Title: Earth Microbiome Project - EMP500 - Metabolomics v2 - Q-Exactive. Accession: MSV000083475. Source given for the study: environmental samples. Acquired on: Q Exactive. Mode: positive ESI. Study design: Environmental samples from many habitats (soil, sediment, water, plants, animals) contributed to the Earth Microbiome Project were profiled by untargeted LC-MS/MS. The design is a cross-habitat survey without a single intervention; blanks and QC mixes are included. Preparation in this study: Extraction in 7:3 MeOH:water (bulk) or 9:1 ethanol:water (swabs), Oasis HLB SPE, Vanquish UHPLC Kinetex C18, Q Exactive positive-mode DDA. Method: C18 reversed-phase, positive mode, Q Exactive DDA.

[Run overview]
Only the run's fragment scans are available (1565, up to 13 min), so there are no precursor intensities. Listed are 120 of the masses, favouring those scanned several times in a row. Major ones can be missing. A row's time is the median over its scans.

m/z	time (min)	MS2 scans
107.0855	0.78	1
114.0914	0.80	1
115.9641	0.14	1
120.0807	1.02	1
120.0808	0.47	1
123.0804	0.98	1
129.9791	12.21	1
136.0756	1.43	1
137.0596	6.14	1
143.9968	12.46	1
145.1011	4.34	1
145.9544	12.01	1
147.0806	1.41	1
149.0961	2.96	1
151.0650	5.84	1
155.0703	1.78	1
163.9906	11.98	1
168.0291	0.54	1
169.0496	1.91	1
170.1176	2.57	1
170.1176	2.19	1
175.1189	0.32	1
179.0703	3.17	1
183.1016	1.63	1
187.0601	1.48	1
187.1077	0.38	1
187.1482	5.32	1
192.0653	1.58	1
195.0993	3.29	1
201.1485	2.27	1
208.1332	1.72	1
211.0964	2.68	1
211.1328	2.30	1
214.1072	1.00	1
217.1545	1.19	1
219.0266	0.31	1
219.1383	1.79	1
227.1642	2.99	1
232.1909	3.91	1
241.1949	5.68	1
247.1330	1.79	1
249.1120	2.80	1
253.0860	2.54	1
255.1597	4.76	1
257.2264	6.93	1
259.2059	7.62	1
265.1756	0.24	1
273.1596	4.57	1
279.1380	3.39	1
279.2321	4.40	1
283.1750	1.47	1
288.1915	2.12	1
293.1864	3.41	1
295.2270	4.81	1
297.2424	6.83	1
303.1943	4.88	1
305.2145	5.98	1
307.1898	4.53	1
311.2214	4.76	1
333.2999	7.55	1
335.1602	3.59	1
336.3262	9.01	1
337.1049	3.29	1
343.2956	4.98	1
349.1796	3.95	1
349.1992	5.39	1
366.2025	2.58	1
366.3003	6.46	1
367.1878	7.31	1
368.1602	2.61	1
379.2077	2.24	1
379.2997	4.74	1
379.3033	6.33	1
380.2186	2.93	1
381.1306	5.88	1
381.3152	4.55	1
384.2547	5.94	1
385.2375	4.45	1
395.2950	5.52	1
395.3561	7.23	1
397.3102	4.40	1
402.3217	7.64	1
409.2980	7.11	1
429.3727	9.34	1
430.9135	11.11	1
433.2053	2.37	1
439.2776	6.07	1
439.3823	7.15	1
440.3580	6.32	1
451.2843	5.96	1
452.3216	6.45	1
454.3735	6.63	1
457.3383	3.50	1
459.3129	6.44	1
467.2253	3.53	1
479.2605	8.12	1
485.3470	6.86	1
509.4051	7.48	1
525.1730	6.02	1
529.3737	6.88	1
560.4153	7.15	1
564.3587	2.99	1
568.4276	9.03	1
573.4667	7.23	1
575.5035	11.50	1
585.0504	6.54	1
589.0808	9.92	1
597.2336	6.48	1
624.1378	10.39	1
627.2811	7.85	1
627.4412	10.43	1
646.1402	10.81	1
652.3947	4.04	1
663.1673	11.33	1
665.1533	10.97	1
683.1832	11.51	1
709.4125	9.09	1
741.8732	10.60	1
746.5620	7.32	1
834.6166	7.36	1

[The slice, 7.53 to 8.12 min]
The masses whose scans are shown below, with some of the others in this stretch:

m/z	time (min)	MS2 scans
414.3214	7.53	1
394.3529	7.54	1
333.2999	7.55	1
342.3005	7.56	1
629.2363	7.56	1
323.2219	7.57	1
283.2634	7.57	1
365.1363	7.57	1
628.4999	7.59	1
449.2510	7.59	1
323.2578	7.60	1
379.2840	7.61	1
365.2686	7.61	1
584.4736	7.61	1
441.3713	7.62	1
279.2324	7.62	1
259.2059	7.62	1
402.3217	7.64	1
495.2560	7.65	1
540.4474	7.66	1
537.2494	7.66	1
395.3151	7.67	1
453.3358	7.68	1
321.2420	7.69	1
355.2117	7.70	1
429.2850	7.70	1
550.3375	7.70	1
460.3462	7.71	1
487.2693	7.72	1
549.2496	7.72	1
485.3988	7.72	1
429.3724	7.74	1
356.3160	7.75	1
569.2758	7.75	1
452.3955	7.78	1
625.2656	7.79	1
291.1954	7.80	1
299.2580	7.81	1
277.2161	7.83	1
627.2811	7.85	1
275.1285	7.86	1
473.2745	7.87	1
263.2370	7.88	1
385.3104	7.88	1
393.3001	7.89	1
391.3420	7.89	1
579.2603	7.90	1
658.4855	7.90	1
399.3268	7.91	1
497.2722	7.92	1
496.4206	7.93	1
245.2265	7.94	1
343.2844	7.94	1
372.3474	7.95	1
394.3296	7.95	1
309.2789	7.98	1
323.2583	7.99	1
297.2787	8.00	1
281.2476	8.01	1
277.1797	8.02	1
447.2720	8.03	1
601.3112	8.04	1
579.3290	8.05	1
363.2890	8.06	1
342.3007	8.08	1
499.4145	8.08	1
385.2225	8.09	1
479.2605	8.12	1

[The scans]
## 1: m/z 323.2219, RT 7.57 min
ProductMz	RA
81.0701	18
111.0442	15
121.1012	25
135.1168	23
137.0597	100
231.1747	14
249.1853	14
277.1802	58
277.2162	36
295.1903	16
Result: Ion formula C19H31O4+; adduct and structure open. (p = 0.99).
Peak formulas, by exact mass:
295.1903 = C17H27O4+ (C2H4 lost)
277.2162 = C18H29O2+ (CH2O2 lost)
277.1802 = C17H25O3+ (C2H6O lost)
249.1853 = C16H25O2+ (C3H6O2 lost)
231.1747 = C16H23O+ (C3H8O3 lost)
137.0597 = C8H9O2+ (C11H22O2 lost)
135.1168 = C10H15+ (C9H16O4 lost)
121.1012 = C9H13+
111.0442 = C6H7O2+
81.0701 = C6H9+

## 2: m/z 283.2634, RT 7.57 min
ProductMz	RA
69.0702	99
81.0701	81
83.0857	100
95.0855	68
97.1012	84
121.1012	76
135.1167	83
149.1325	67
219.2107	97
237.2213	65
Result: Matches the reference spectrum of FA 18:1: C18H34O2, ion [M+H]+.
Peak formulas, by exact mass:
219.2107 = C16H27+
149.1325 = C11H17+
135.1167 = C10H15+
121.1012 = C9H13+
97.1012 = C7H13+ (C11H22O2 lost)
95.0855 = C7H11+ (C11H24O2 lost)
83.0857 = C6H11+
81.0701 = C6H9+
69.0702 = C5H9+

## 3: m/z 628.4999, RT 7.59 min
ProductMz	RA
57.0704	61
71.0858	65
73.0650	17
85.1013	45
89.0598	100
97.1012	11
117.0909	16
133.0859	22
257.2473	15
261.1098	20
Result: Ion C32H70NO10+, likely [M+NH4]+ of C32H66O10; structure open. (p = 0.93).
Chance of each structure for C32H66O10 [M+NH4]+:
CCCCCCCCCCOCC(C)OCC(C)OCC(C)OCC(C)OCCOCCOCCOCCOCCO (in silico): 0.17
not listed: 0.83
Peak formulas, by exact mass:
257.2473 = C16H33O2+
133.0859 = C6H13O3+
117.0909 = C6H13O2+
97.1012 = C7H13+
89.0598 = C4H9O2+
85.1013 = C6H13+
73.0650 = C4H9O+
71.0858 = C5H11+
57.0704 = C4H9+

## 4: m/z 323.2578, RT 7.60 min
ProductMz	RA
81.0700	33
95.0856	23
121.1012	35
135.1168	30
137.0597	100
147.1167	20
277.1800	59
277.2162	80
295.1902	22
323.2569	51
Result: Ion formula C20H35O3+; adduct and structure open. (p = 0.99).
Peak formulas, by exact mass:
323.2569 = C20H35O3+ precursor
277.2162 = C18H29O2+ (C2H6O lost)
147.1167 = C11H15+ (C9H20O3 lost)
137.0597 = C8H9O2+ (C12H26O lost)
135.1168 = C10H15+ (C10H20O3 lost)
121.1012 = C9H13+
95.0856 = C7H11+
81.0700 = C6H9+

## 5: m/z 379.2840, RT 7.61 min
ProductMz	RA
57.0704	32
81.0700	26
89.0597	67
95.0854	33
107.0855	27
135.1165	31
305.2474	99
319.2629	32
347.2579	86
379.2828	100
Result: Ion formula C23H39O4+; adduct and structure open. (p = 0.99).
Peak formulas, by exact mass:
379.2828 = C23H39O4+ precursor
347.2579 = C22H35O3+ (CH4O lost)
319.2629 = C21H35O2+ (C2H4O2 lost)
305.2474 = C20H33O2+ (C3H6O2 lost)
135.1165 = C10H15+
107.0855 = C8H11+
95.0854 = C7H11+
81.0700 = C6H9+
57.0704 = C4H9+

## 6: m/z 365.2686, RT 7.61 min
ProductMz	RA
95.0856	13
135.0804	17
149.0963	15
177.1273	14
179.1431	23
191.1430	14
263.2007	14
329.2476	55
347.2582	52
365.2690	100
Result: Ion C22H37O4+, likely [M+H]+ of C22H36O4; structure open. (p = 0.76).
Peak formulas, by exact mass:
365.2690 = C22H37O4+ precursor
347.2582 = C22H35O3+ (H2O lost)
329.2476 = C22H33O2+ (2 H2O lost)
263.2007 = C17H27O2+ (C5H10O2 lost)
191.1430 = C13H19O+ (C9H18O3 lost)
179.1431 = C12H19O+ (C10H18O3 lost)
177.1273 = C12H17O+ (C10H20O3 lost)
149.0963 = C10H13O+
135.0804 = C9H11O+
95.0856 = C7H11+

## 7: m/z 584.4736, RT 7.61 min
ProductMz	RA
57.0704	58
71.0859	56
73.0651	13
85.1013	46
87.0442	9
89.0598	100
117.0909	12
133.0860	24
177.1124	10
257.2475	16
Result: Ion C30H66NO9+, likely [M+NH4]+ of C30H62O9; structure open. (p = 0.95).
Chance of each structure for C30H62O9 [M+NH4]+:
CCCCCCCCCCCCCCOCCOCCOCCOCCOCCOCCOCCOCCO: 0.50
not listed: 0.50
Peak formulas, by exact mass:
257.2475 = C16H33O2+
177.1124 = C8H17O4+
133.0860 = C6H13O3+
117.0909 = C6H13O2+
89.0598 = C4H9O2+
87.0442 = C4H7O2+
85.1013 = C6H13+
73.0651 = C4H9O+
71.0859 = C5H11+
57.0704 = C4H9+

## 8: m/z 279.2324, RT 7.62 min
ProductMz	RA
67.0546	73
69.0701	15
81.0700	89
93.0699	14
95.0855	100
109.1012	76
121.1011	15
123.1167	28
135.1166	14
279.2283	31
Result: Ion formula C18H31O2+; adduct and structure open. (p = 1.00). Likely class: Fatty Acyls.
Peak formulas, by exact mass:
135.1166 = C10H15+ (C8H16O2 lost)
123.1167 = C9H15+ (C9H16O2 lost)
121.1011 = C9H13+ (C9H18O2 lost)
109.1012 = C8H13+ (C10H18O2 lost)
95.0855 = C7H11+ (C11H20O2 lost)
93.0699 = C7H9+ (C11H22O2 lost)
81.0700 = C6H9+ (C12H22O2 lost)
69.0701 = C5H9+
67.0546 = C5H7+

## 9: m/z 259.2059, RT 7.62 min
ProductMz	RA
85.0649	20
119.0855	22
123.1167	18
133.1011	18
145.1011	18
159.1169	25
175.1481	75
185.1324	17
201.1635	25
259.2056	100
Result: Ion formula C18H27O+; adduct and structure open. (p = 1.00). Likely class: Prenol lipids.
Peak formulas, by exact mass:
259.2056 = C18H27O+ precursor
201.1635 = C15H21+ (C3H6O lost)
185.1324 = C14H17+ (C4H10O lost)
175.1481 = C13H19+ (C5H8O lost)
159.1169 = C12H15+ (C6H12O lost)
145.1011 = C11H13+ (C7H14O lost)
133.1011 = C10H13+ (C8H14O lost)
123.1167 = C9H15+ (C9H12O lost)
119.0855 = C9H11+ (C9H16O lost)
85.0649 = C5H9O+ (C13H18 lost)

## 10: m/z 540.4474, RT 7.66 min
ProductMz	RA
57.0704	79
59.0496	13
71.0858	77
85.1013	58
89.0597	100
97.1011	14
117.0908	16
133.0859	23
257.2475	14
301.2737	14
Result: Ion C28H62NO8+, likely [M+NH4]+ of C28H58O8; structure open. (p = 0.96).
Chance of each structure for C28H58O8 [M+NH4]+:
CCCCCCCCCCCCCCOCCOCCOCCOCCOCCOCCOCCO: 0.48
not listed: 0.52
Peak formulas, by exact mass:
257.2475 = C16H33O2+
117.0908 = C6H13O2+
97.1011 = C7H13+
85.1013 = C6H13+
71.0858 = C5H11+
59.0496 = C3H7O+
57.0704 = C4H9+

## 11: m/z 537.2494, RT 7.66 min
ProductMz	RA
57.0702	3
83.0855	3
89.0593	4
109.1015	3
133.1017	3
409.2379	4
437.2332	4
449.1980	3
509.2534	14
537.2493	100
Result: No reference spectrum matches. Ranked ion formulas (unconfirmed): C32H33N4O4+, score 0.21. Losses from the precursor: CO to 509.2534. Small ions: 109.1015 C8H13+, 89.0593 C4H9O2+, 83.0855 C6H11+, 57.0702 C4H9+.

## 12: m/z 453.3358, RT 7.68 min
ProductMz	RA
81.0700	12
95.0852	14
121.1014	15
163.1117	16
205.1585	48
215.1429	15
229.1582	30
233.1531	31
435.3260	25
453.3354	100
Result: Ion formula C30H45O3+; adduct and structure open. (p = 0.92).
Peak formulas, by exact mass:
453.3354 = C30H45O3+ precursor
435.3260 = C30H43O2+ (H2O lost)
233.1531 = C15H21O2+
229.1582 = C16H21O+
215.1429 = C15H19O+
205.1585 = C14H21O+
163.1117 = C11H15O+
121.1014 = C9H13+
95.0852 = C7H11+
81.0700 = C6H9+

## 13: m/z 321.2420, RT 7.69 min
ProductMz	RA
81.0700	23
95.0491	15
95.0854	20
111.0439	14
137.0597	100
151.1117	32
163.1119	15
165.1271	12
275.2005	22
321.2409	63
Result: Ion formula C20H33O3+; adduct and structure open. (p = 1.00).
Peak formulas, by exact mass:
321.2409 = C20H33O3+ precursor
275.2005 = C18H27O2+ (C2H6O lost)
165.1271 = C11H17O+ (C9H16O2 lost)
163.1119 = C11H15O+ (C9H18O2 lost)
151.1117 = C10H15O+ (C10H18O2 lost)
137.0597 = C8H9O2+ (C12H24O lost)
111.0439 = C6H7O2+
95.0854 = C7H11+
95.0491 = C6H7O+
81.0700 = C6H9+

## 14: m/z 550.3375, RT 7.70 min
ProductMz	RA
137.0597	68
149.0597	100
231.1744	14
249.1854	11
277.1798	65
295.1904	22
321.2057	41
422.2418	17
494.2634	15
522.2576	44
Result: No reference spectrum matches. Ranked ion formulas (unconfirmed): C30H48NO8+, score 0.44. Small ions: 137.0597 C8H9O2+.

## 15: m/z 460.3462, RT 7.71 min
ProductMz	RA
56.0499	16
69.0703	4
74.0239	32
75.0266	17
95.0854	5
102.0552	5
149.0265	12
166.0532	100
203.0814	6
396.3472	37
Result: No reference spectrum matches. Ranked ion formulas (unconfirmed): C25H50NO4S+, score 0.59. The first would be C25H49NO4S as [M+H]+. If C25H50NO4S+: fragment formulas: 396.3472 C24H46NO3+, 166.0532 C5H12NO3S+, 149.0265 C5H9O3S+, 102.0552 C4H8NO2+, 95.0854 C7H11+, 75.0266 C3H7S+, 74.0239 C2H4NO2+, 69.0703 C5H9+, 56.0499 C3H6N+.

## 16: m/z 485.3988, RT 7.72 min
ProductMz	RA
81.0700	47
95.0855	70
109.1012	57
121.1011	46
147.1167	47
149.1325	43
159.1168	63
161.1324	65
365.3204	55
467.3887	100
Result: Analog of 22-Hydoxy-2-hopen-1-one (CC(C)(O)C1CCC2(C)C1CCC1(C)C2CCC2C3(C)C(=O)C=CC(C)(C)C3CCC21C); mass difference +44.0262, +C2H4O. Formula C32H52O3, [M+H]+. The formula is firmer than the structure.
Peak formulas, by exact mass:
467.3887 = C32H51O2+ (H2O lost)
365.3204 = C27H41+ (C5H12O3 lost)
161.1324 = C12H17+
159.1168 = C12H15+
149.1325 = C11H17+
147.1167 = C11H15+
121.1011 = C9H13+
109.1012 = C8H13+
95.0855 = C7H11+
81.0700 = C6H9+

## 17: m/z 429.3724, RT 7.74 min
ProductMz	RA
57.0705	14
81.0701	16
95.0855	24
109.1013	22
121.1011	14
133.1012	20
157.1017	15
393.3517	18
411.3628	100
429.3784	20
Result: Ion C29H49O2+, likely [M+H]+ of C29H48O2; structure open. (p = 0.75). Likely class: Steroids and steroid derivatives.
Chance of each structure for C29H48O2 [M+H]+:
6alpha-hydroxystigmast-4-en-3-one, CCC(CCC(C)C1CCC2C3CC(O)C4=CC(=O)CCC4(C)C3CCC12C)C(C)C: 0.09
CCC(CCC(C)C1CCC2C3C(=O)C=C4CC(O)CCC4(C)C3CCC12C)C(C)C: 0.08
not listed: 0.83
Peak formulas, by exact mass:
411.3628 = C29H47O+ (H2O lost)
393.3517 = C29H45+ (2 H2O lost)
157.1017 = C12H13+
133.1012 = C10H13+
121.1011 = C9H13+
109.1013 = C8H13+
95.0855 = C7H11+
81.0701 = C6H9+
57.0705 = C4H9+

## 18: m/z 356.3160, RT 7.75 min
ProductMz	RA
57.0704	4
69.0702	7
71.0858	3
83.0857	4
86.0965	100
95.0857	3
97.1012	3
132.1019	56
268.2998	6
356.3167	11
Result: Ion C21H42NO3+, likely [M+H]+ of C21H41NO3; structure open. (p = 0.97). Likely class: Carboxylic acids and derivatives.
Chance of each structure for C21H41NO3 [M+H]+:
4-methyl-2-(pentadecanoylamino)pentanoic acid, CCCCCCCCCCCCCCC(=O)NC(CC(C)C)C(=O)O (in silico): 0.09
3-methyl-2-(pentadecanoylamino)pentanoic acid, CCCCCCCCCCCCCCC(=O)NC(C(=O)O)C(C)CC: 0.05
not listed: 0.86
Peak formulas, by exact mass:
356.3167 = C21H42NO3+ precursor
268.2998 = C18H38N+ (C3H4O3 lost)
132.1019 = C6H14NO2+
86.0965 = C5H12N+
83.0857 = C6H11+
69.0702 = C5H9+

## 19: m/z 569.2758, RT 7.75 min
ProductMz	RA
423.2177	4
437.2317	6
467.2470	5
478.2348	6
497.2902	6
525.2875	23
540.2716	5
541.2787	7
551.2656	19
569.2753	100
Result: Ion C33H37N4O5+, likely [M+H]+ of C33H36N4O5; structure open. (p = 0.80).
Chance of each structure for C33H36N4O5 [M+H]+:
C=CC1C2=Cc3[nH]c(c(CCC(=O)O)c3C)C=c3[nH]c(c(C)c3CCC(=O)O)=Cc3[nH]c(c(=CO)c3C)=CC(=C1C)N2: 0.14
C=Cc1c2[nH]c(c1C)C=C1NC(=C(C=O)c3[nH]c(c(C)c3C(=O)O)C=c3[nH]c(c(C)c3CC)=C2)C(CCC(=O)O)C1C: 0.10
COC(=O)CCC1C2=C3c4[nH]c(c(C)c4C(=O)C3C(=O)O)C=c3[nH]c(c(C)c3C)=Cc3[nH]c(c(C)c3C)C=C(N2)C1C: 0.09
C=Cc1c2[nH]c(c1C)C=C1NC(=Cc3[nH]c(c(C)c3C(=O)O)C=c3[nH]c(c(C)c3CC)=C2C=O)C(CCC(=O)O)C1C: 0.06
not listed: 0.61
Peak formulas, by exact mass:
569.2753 = C33H37N4O5+ precursor
551.2656 = C33H35N4O4+ (H2O lost)
540.2716 = C32H36N4O4+•
525.2875 = C32H37N4O3+ (CO2 lost)
497.2902 = C31H37N4O2+ (C2O3 lost)
478.2348 = C27H32N3O5+ (C6H5N lost)
437.2317 = C27H33O5+ (C6H4N4 lost)
423.2177 = C27H27N4O+ (C6H10O4 lost)

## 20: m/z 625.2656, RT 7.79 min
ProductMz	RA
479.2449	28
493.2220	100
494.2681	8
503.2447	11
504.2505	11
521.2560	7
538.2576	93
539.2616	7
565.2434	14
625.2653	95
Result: Best ion formula, uncertain: C35H37N4O7+. (p = 0.55).
Peak formulas, by exact mass:
625.2653 = C35H37N4O7+ precursor
565.2434 = C33H33N4O5+ (C2H4O2 lost)
503.2447 = C32H31N4O2+ (C3H6O5 lost)
494.2681 = C33H36NO3+ (C2HN3O4 lost)
479.2449 = C30H31N4O2+ (C5H6O5 lost)

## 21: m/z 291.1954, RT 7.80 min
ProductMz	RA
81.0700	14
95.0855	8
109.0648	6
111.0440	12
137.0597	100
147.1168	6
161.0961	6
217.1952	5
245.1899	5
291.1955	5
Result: Ion formula C18H27O3+; adduct and structure open. (p = 0.99).
Peak formulas, by exact mass:
291.1955 = C18H27O3+ precursor
245.1899 = C17H25O+ (CH2O2 lost)
217.1952 = C16H25+ (C2H2O3 lost)
161.0961 = C11H13O+ (C7H14O2 lost)
147.1168 = C11H15+ (C7H12O3 lost)
137.0597 = C8H9O2+ (C10H18O lost)
111.0440 = C6H7O2+ (C12H20O lost)
109.0648 = C7H9O+ (C11H18O2 lost)
95.0855 = C7H11+ (C11H16O3 lost)
81.0700 = C6H9+

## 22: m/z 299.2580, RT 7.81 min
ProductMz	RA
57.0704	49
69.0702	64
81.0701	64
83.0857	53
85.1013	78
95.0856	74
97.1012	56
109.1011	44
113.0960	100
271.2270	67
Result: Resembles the [M+H]+ spectrum of FA 18:1 (m/z 283.2632); the precursor differs by +O. Ion C18H35O3+, neutral C18H34O3. The formula is firmer than the structure.
Peak formulas, by exact mass:
113.0960 = C7H13O+ (C11H22O2 lost)
109.1011 = C8H13+ (C10H22O3 lost)
97.1012 = C7H13+
95.0856 = C7H11+
85.1013 = C6H13+
83.0857 = C6H11+
81.0701 = C6H9+
69.0702 = C5H9+
57.0704 = C4H9+

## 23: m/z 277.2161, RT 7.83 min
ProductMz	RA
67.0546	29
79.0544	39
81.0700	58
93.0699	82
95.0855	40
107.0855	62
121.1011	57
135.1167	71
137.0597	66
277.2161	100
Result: Ion formula C18H29O2+; adduct and structure open. (p = 1.00).
Peak formulas, by exact mass:
277.2161 = C18H29O2+ precursor
137.0597 = C8H9O2+ (C10H20 lost)
135.1167 = C10H15+ (C8H14O2 lost)
121.1011 = C9H13+ (C9H16O2 lost)
107.0855 = C8H11+ (C10H18O2 lost)
95.0855 = C7H11+ (C11H18O2 lost)
93.0699 = C7H9+ (C11H20O2 lost)
81.0700 = C6H9+ (C12H20O2 lost)
79.0544 = C6H7+ (C12H22O2 lost)
67.0546 = C5H7+

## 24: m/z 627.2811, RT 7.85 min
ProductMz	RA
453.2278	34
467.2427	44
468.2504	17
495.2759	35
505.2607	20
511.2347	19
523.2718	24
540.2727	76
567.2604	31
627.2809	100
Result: Best ion formula, uncertain: C35H39N4O7+. (p = 0.65).
Chance of each structure for C35H38N4O7 [M+H]+:
CCC1c2cc3[nH]c4c(c3C)C(=O)C(O)(C(=O)OC)c4c3nc(cc4[nH]c(cc(n2)C1C)c(C(C)=O)c4C)C(C)C3CCC(=O)O: 0.11
not listed: 0.89
Peak formulas, by exact mass:
627.2809 = C35H39N4O7+ precursor
567.2604 = C33H35N4O5+ (C2H4O2 lost)
511.2347 = C30H31N4O4+ (C5H8O3 lost)
505.2607 = C32H33N4O2+ (C3H6O5 lost)
495.2759 = C31H35N4O2+ (C4H4O5 lost)

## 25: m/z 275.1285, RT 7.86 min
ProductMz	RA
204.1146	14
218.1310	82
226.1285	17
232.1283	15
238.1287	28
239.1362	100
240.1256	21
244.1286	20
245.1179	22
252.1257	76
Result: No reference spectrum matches. Formula: undetermined. Losses from the precursor: CH2O to 245.1179.

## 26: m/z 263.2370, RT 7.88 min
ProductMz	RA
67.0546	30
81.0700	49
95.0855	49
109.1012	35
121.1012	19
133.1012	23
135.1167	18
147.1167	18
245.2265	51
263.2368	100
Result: Appears at about the same time as scan 22, and the two masses fit one molecule, C18H34O3, as [M+H]+ there and [M+H-2H2O]+ here. That would make the ion C18H31O+.
Peak formulas, by exact mass:
263.2368 = C18H31O+ precursor
245.2265 = C18H29+ (H2O lost)
147.1167 = C11H15+ (C7H16O lost)
135.1167 = C10H15+ (C8H16O lost)
133.1012 = C10H13+ (C8H18O lost)
121.1012 = C9H13+ (C9H18O lost)
109.1012 = C8H13+ (C10H18O lost)
95.0855 = C7H11+ (C11H20O lost)
81.0700 = C6H9+ (C12H22O lost)
67.0546 = C5H7+ (C13H24O lost)

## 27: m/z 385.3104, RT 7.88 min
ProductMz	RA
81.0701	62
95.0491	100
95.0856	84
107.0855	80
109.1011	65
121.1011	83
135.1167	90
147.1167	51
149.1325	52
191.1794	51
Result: Ion formula C26H41O2+; adduct and structure open. (p = 1.00).
Peak formulas, by exact mass:
191.1794 = C14H23+ (C12H18O2 lost)
149.1325 = C11H17+
147.1167 = C11H15+
135.1167 = C10H15+
121.1011 = C9H13+
109.1011 = C8H13+
107.0855 = C8H11+
95.0856 = C7H11+
95.0491 = C6H7O+
81.0701 = C6H9+

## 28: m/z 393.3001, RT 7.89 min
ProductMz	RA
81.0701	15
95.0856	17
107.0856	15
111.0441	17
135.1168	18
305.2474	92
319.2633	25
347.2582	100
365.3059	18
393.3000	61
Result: Ion formula C24H41O4+; adduct and structure open. (p = 0.92).
Peak formulas, by exact mass:
393.3000 = C24H41O4+ precursor
365.3059 = C23H41O3+ (CO lost)
347.2582 = C22H35O3+ (C2H6O lost)
319.2633 = C21H35O2+ (C3H6O2 lost)
305.2474 = C20H33O2+ (C4H8O2 lost)
135.1168 = C10H15+
111.0441 = C6H7O2+
107.0856 = C8H11+
95.0856 = C7H11+
81.0701 = C6H9+

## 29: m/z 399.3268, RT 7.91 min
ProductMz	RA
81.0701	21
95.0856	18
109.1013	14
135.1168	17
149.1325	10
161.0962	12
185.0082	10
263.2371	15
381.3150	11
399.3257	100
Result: Ion formula C27H43O2+; adduct and structure open. (p = 1.00). Likely class: Steroids and steroid derivatives.
Chance of each structure for C27H42O2 [M+H]+:
CC(C)C(O)CCC(C)C1CCC2C3C=CC4=CC(=O)CCC4(C)C3CCC12C: 0.10
CC(CCCC(C)(C)O)C1CCC2C3C=CC4=CC(O)=CCC4(C)C3CCC12C: 0.05
not listed: 0.85
Peak formulas, by exact mass:
399.3257 = C27H43O2+ precursor
381.3150 = C27H41O+ (H2O lost)
263.2371 = C18H31O+ (C9H12O lost)
161.0962 = C11H13O+
149.1325 = C11H17+
135.1168 = C10H15+
109.1013 = C8H13+
95.0856 = C7H11+
81.0701 = C6H9+

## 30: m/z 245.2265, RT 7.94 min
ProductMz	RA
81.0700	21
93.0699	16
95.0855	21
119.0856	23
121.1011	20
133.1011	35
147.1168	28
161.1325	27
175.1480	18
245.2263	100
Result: Ion formula C18H29+; adduct and structure open. (p = 1.00).
Peak formulas, by exact mass:
245.2263 = C18H29+ precursor
175.1480 = C13H19+ (C5H10 lost)
161.1325 = C12H17+ (C6H12 lost)
147.1168 = C11H15+ (C7H14 lost)
133.1011 = C10H13+ (C8H16 lost)
121.1011 = C9H13+ (C9H16 lost)
119.0856 = C9H11+ (C9H18 lost)
95.0855 = C7H11+ (C11H18 lost)
93.0699 = C7H9+ (C11H20 lost)
81.0700 = C6H9+ (C12H20 lost)

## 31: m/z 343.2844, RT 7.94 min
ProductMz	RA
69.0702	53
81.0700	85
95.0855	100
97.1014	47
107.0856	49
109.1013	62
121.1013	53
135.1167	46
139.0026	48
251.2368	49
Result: Ion C20H39O4+, likely [M+H]+ of C20H38O4; structure open. (p = 0.93).
Peak formulas, by exact mass:
251.2368 = C17H31O+ (C3H8O3 lost)
135.1167 = C10H15+
121.1013 = C9H13+
109.1013 = C8H13+
107.0856 = C8H11+
97.1014 = C7H13+
95.0855 = C7H11+
81.0700 = C6H9+
69.0702 = C5H9+

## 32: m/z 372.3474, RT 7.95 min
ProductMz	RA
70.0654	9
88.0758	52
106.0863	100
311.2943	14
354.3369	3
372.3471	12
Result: [M+H]+ of C22H45NO3; probably N,N-bis(2-hydroxyethyl)octadecanamide, CCCCCCCCCCCCCCCCCC(=O)N(CCO)CCO or a near isomer. (p = 0.77).
Peak formulas, by exact mass:
372.3471 = C22H46NO3+ precursor
311.2943 = C20H39O2+ (C2H7NO lost)
106.0863 = C4H12NO2+
88.0758 = C4H10NO+
70.0654 = C4H8N+

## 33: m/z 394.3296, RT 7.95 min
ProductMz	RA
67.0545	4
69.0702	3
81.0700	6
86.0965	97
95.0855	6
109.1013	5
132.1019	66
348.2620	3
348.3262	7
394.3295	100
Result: Elutes with scan 32, and together they fit one molecule, C22H45NO3, as [M+H]+ there and [M+Na]+ here. From this scan alone: Tentatively the lipid FA 18:2 amide of leucine (C24H43NO3, [M+H]+). (p = 0.64).
Peak formulas, by exact mass:
394.3295 = C24H44NO3+ precursor
348.3262 = C23H42NO+ (CH2O2 lost)
132.1019 = C6H14NO2+
109.1013 = C8H13+
95.0855 = C7H11+
86.0965 = C5H12N+
81.0700 = C6H9+

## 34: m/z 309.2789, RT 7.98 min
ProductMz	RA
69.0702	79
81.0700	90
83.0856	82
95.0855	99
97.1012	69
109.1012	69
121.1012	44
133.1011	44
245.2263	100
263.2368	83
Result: Ion C20H37O2+, likely [M+H]+ of C20H36O2; structure open. (p = 0.70).
Peak formulas, by exact mass:
263.2368 = C18H31O+ (C2H6O lost)
245.2263 = C18H29+
133.1011 = C10H13+
121.1012 = C9H13+ (C11H24O2 lost)
109.1012 = C8H13+
97.1012 = C7H13+
95.0855 = C7H11+
83.0856 = C6H11+
81.0700 = C6H9+
69.0702 = C5H9+

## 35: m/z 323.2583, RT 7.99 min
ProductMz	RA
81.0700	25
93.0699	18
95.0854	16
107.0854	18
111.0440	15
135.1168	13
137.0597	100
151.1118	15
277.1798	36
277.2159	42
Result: Ion formula C20H35O3+; adduct and structure open. (p = 0.99).
Peak formulas, by exact mass:
277.2159 = C18H29O2+ (C2H6O lost)
151.1118 = C10H15O+ (C10H20O2 lost)
137.0597 = C8H9O2+ (C12H26O lost)
135.1168 = C10H15+ (C10H20O3 lost)
111.0440 = C6H7O2+
107.0854 = C8H11+
95.0854 = C7H11+
93.0699 = C7H9+
81.0700 = C6H9+

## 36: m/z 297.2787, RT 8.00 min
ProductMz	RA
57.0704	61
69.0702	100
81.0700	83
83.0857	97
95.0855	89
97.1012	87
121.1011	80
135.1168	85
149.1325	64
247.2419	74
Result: Ion formula C19H37O2+; adduct and structure open. (p = 1.00).
Peak formulas, by exact mass:
247.2419 = C18H31+
149.1325 = C11H17+
135.1168 = C10H15+
121.1011 = C9H13+
97.1012 = C7H13+
95.0855 = C7H11+
83.0857 = C6H11+
81.0700 = C6H9+
69.0702 = C5H9+
57.0704 = C4H9+

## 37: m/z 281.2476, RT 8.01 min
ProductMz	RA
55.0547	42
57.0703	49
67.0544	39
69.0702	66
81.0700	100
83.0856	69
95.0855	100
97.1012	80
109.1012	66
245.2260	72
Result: Ion formula C18H33O2+; adduct and structure open. (p = 1.00).
Peak formulas, by exact mass:
245.2260 = C18H29+ (2 H2O lost)
109.1012 = C8H13+ (C10H20O2 lost)
97.1012 = C7H13+ (C11H20O2 lost)
95.0855 = C7H11+ (C11H22O2 lost)
83.0856 = C6H11+ (C12H22O2 lost)
81.0700 = C6H9+
69.0702 = C5H9+
67.0544 = C5H7+
57.0703 = C4H9+
55.0547 = C4H7+

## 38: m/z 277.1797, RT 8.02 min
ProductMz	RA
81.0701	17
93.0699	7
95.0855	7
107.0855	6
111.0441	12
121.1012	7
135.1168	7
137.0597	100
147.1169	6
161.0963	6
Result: Ion formula C17H25O3+; adduct and structure open. (p = 1.00).
Peak formulas, by exact mass:
161.0963 = C11H13O+ (C6H12O2 lost)
147.1169 = C11H15+ (C6H10O3 lost)
137.0597 = C8H9O2+ (C9H16O lost)
135.1168 = C10H15+ (C7H10O3 lost)
121.1012 = C9H13+ (C8H12O3 lost)
111.0441 = C6H7O2+ (C11H18O lost)
107.0855 = C8H11+ (C9H14O3 lost)
95.0855 = C7H11+ (C10H14O3 lost)
93.0699 = C7H9+ (C10H16O3 lost)
81.0701 = C6H9+ (C11H16O3 lost)

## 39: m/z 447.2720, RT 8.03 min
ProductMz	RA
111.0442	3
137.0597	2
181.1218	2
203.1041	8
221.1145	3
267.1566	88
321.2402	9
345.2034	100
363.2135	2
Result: Ion C24H40NaO6+, likely [M+Na]+ of C24H40O6; structure open. (p = 0.93).
Chance of each structure for C24H40O6 [M+Na]+:
CCC(C)C(=O)OC1CC(C)CC2C=CC(C)C(CCC(O)CC(O)CC(=O)O)C21: 0.14
C=CC(C)C(CCC(O)CC(O)CC(=O)O)C1C(C)=CCCC1OC(=O)C(C)CC: 0.06
CCC(C)C(=O)OC1CCCC2C=CC(C)C(CCC(O)CC(O)CC(=O)OC)C21: 0.05
CCC(C)C(=O)OC1CC(C)(C)OC2CCC(C)C(CCC3CC(O)CC(=O)O3)C12: 0.04
CC(C)(C)C(=O)OCC1(CO)CC(=CCCCCCCCOC2CCCC2)C(=O)O1: 0.03
not listed: 0.68
Peak formulas, by exact mass:
345.2034 = C19H30NaO4+ (C5H10O2 lost)
321.2402 = C18H34NaO3+ (C6H6O3 lost)
267.1566 = C13H24NaO4+ (C11H16O2 lost)
203.1041 = C11H16NaO2+

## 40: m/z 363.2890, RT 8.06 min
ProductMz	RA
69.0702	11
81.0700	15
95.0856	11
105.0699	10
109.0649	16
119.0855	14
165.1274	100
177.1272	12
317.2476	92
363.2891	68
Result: Ion formula C23H39O3+; adduct and structure open. (p = 0.92).
Peak formulas, by exact mass:
363.2891 = C23H39O3+ precursor
317.2476 = C21H33O2+ (C2H6O lost)
177.1272 = C12H17O+ (C11H22O2 lost)
165.1274 = C11H17O+ (C12H22O2 lost)
119.0855 = C9H11+
109.0649 = C7H9O+
105.0699 = C8H9+
95.0856 = C7H11+
81.0700 = C6H9+
69.0702 = C5H9+

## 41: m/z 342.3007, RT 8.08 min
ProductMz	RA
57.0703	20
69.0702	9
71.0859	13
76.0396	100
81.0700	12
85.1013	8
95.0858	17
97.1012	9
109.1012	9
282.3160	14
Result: Tentative: N-Stearoylglycine (C20H39NO3, [M+H]+), CCCCCCCCCCCCCCCCCC(=O)NCC(=O)O, or a close isomer. Chain, branch and double-bond positions are not determined.
Peak formulas, by exact mass:
109.1012 = C8H13+
97.1012 = C7H13+
95.0858 = C7H11+
85.1013 = C6H13+
81.0700 = C6H9+
76.0396 = C2H6NO2+
71.0859 = C5H11+
69.0702 = C5H9+
57.0703 = C4H9+

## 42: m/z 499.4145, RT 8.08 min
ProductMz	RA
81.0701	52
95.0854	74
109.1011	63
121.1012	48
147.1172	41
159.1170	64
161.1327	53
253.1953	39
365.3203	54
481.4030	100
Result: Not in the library, but it fragments like Dehydroeburicoic acid (C=C(CCC(C(=O)O)C1CCC2(C)C3=CCC4C(C)(CCC(O)C4(C)C)C3=CCC12C)C(C)C) offset by +30.0470 = +C2H6. So [M+H]+ of C33H54O3. The link is tentative.
Peak formulas, by exact mass:
481.4030 = C33H53O2+ (H2O lost)
253.1953 = C19H25+
161.1327 = C12H17+
159.1170 = C12H15+
147.1172 = C11H15+
121.1012 = C9H13+
109.1011 = C8H13+
95.0854 = C7H11+
81.0701 = C6H9+

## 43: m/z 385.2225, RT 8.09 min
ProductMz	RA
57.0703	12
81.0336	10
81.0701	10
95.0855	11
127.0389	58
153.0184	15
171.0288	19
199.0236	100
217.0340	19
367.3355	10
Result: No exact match. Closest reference: Dodecyl gallate, CCCCCCCCCCCCOC(=O)c1cc(O)c(O)c(O)c1 ([M+H]+ 339.2166), shifted by +46.0055 (+CH2O2). Ion C20H33O7+, neutral C20H32O7. The link is tentative.
Peak formulas, by exact mass:
217.0340 = C8H9O7+ (C12H24 lost)
199.0236 = C8H7O6+ (C12H26O lost)
171.0288 = C7H7O5+
153.0184 = C7H5O4+
127.0389 = C6H7O3+
95.0855 = C7H11+
81.0701 = C6H9+
81.0336 = C5H5O+
57.0703 = C4H9+

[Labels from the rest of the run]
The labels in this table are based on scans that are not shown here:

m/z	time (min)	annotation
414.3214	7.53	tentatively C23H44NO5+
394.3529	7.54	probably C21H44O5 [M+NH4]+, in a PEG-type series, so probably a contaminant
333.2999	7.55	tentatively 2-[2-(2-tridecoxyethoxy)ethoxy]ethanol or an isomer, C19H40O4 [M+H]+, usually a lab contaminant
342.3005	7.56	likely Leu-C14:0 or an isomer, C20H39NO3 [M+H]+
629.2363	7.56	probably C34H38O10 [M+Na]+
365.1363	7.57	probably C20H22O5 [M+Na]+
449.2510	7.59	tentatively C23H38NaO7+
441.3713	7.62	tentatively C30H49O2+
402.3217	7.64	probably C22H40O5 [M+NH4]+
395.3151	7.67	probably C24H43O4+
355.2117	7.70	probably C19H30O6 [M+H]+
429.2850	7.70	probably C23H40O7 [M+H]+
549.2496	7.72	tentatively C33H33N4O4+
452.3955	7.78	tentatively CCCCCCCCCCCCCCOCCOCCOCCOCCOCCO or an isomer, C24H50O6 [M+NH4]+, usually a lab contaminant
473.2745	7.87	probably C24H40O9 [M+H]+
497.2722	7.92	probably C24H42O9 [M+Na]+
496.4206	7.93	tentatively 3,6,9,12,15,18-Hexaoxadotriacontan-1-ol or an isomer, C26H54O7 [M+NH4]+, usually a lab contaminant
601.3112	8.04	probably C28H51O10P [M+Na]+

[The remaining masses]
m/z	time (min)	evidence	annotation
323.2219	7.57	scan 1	C19H31O4+
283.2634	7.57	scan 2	putatively FA 18:1, C18H34O2 [M+H]+
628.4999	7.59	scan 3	probably C32H66O10 [M+NH4]+, in a PEG-type series, so probably a contaminant
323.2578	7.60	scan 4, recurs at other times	C20H35O3+ (perhaps background, or a peak's tail)
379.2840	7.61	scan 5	C23H39O4+
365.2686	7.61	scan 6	probably C22H36O4 [M+H]+
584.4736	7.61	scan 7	probably C30H62O9 [M+NH4]+, in a PEG-type series, so probably a contaminant
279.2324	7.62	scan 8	C18H31O2+
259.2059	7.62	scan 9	C18H27O+
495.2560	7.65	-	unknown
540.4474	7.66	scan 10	probably C28H58O8 [M+NH4]+, in a PEG-type series, so probably a contaminant
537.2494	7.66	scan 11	unknown
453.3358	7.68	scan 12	C30H45O3+
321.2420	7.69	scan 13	C20H33O3+
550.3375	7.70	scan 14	unknown
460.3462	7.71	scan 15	unknown
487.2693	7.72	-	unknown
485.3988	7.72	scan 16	probably C32H52O3 [M+H]+
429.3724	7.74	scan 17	probably C29H48O2 [M+H]+
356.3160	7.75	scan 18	probably C21H41NO3 [M+H]+
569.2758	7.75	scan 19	probably C33H36N4O5 [M+H]+
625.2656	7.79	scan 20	tentatively C35H37N4O7+
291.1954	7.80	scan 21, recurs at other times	C18H27O3+ (perhaps background, or a peak's tail)
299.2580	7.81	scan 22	probably C18H34O3 [M+H]+
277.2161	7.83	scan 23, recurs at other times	C18H29O2+ (perhaps background, or a peak's tail)
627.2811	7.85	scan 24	tentatively C35H39N4O7+
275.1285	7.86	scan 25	unknown
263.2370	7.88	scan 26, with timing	probably [M+H-2H2O]+ of the molecule that gives 299.2580 (C18H34O3)
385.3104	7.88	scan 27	C26H41O2+
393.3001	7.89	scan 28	C24H41O4+
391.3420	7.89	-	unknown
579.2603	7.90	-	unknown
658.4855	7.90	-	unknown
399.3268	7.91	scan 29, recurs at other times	C27H43O2+ (perhaps background, or a peak's tail)
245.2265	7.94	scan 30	C18H29+
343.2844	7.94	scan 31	probably C20H38O4 [M+H]+
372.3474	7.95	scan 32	likely N,N-bis(2-hydroxyethyl)octadecanamide or an isomer, C22H45NO3 [M+H]+, usually a lab contaminant
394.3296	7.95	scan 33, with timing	tentatively FA 18:2 amide of leucine, C24H43NO3 [M+H]+, though it may just be [M+Na]+ of the molecule that gives 372.3474 (likely N,N-bis(2-hydroxyethyl)octadecanamide or an isomer), usually a lab contaminant
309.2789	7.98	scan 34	probably C20H36O2 [M+H]+
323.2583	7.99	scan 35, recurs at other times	C20H35O3+ (perhaps background, or a peak's tail)
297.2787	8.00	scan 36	C19H37O2+
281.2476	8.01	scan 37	C18H33O2+
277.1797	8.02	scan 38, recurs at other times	C17H25O3+ (perhaps background, or a peak's tail)
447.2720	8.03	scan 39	probably C24H40O6 [M+Na]+
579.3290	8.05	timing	probably [M+H]+ of the molecule that gives 601.3112 (C28H51O10P)
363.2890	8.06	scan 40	C23H39O3+
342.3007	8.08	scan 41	tentatively N-Stearoylglycine or an isomer, C20H39NO3 [M+H]+
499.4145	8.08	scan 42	probably C33H54O3 [M+H]+
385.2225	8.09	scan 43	probably C20H32O7 [M+H]+
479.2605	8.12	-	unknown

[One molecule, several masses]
- At 7.81 min, 2 masses probably come from one molecule, C18H34O3: 299.2580 [M+H]+ and 263.2370 [M+H-2H2O]+.
- At 8.04 min, 2 masses probably come from one molecule, C28H51O10P: 601.3112 [M+Na]+ and 579.3290 [M+H]+.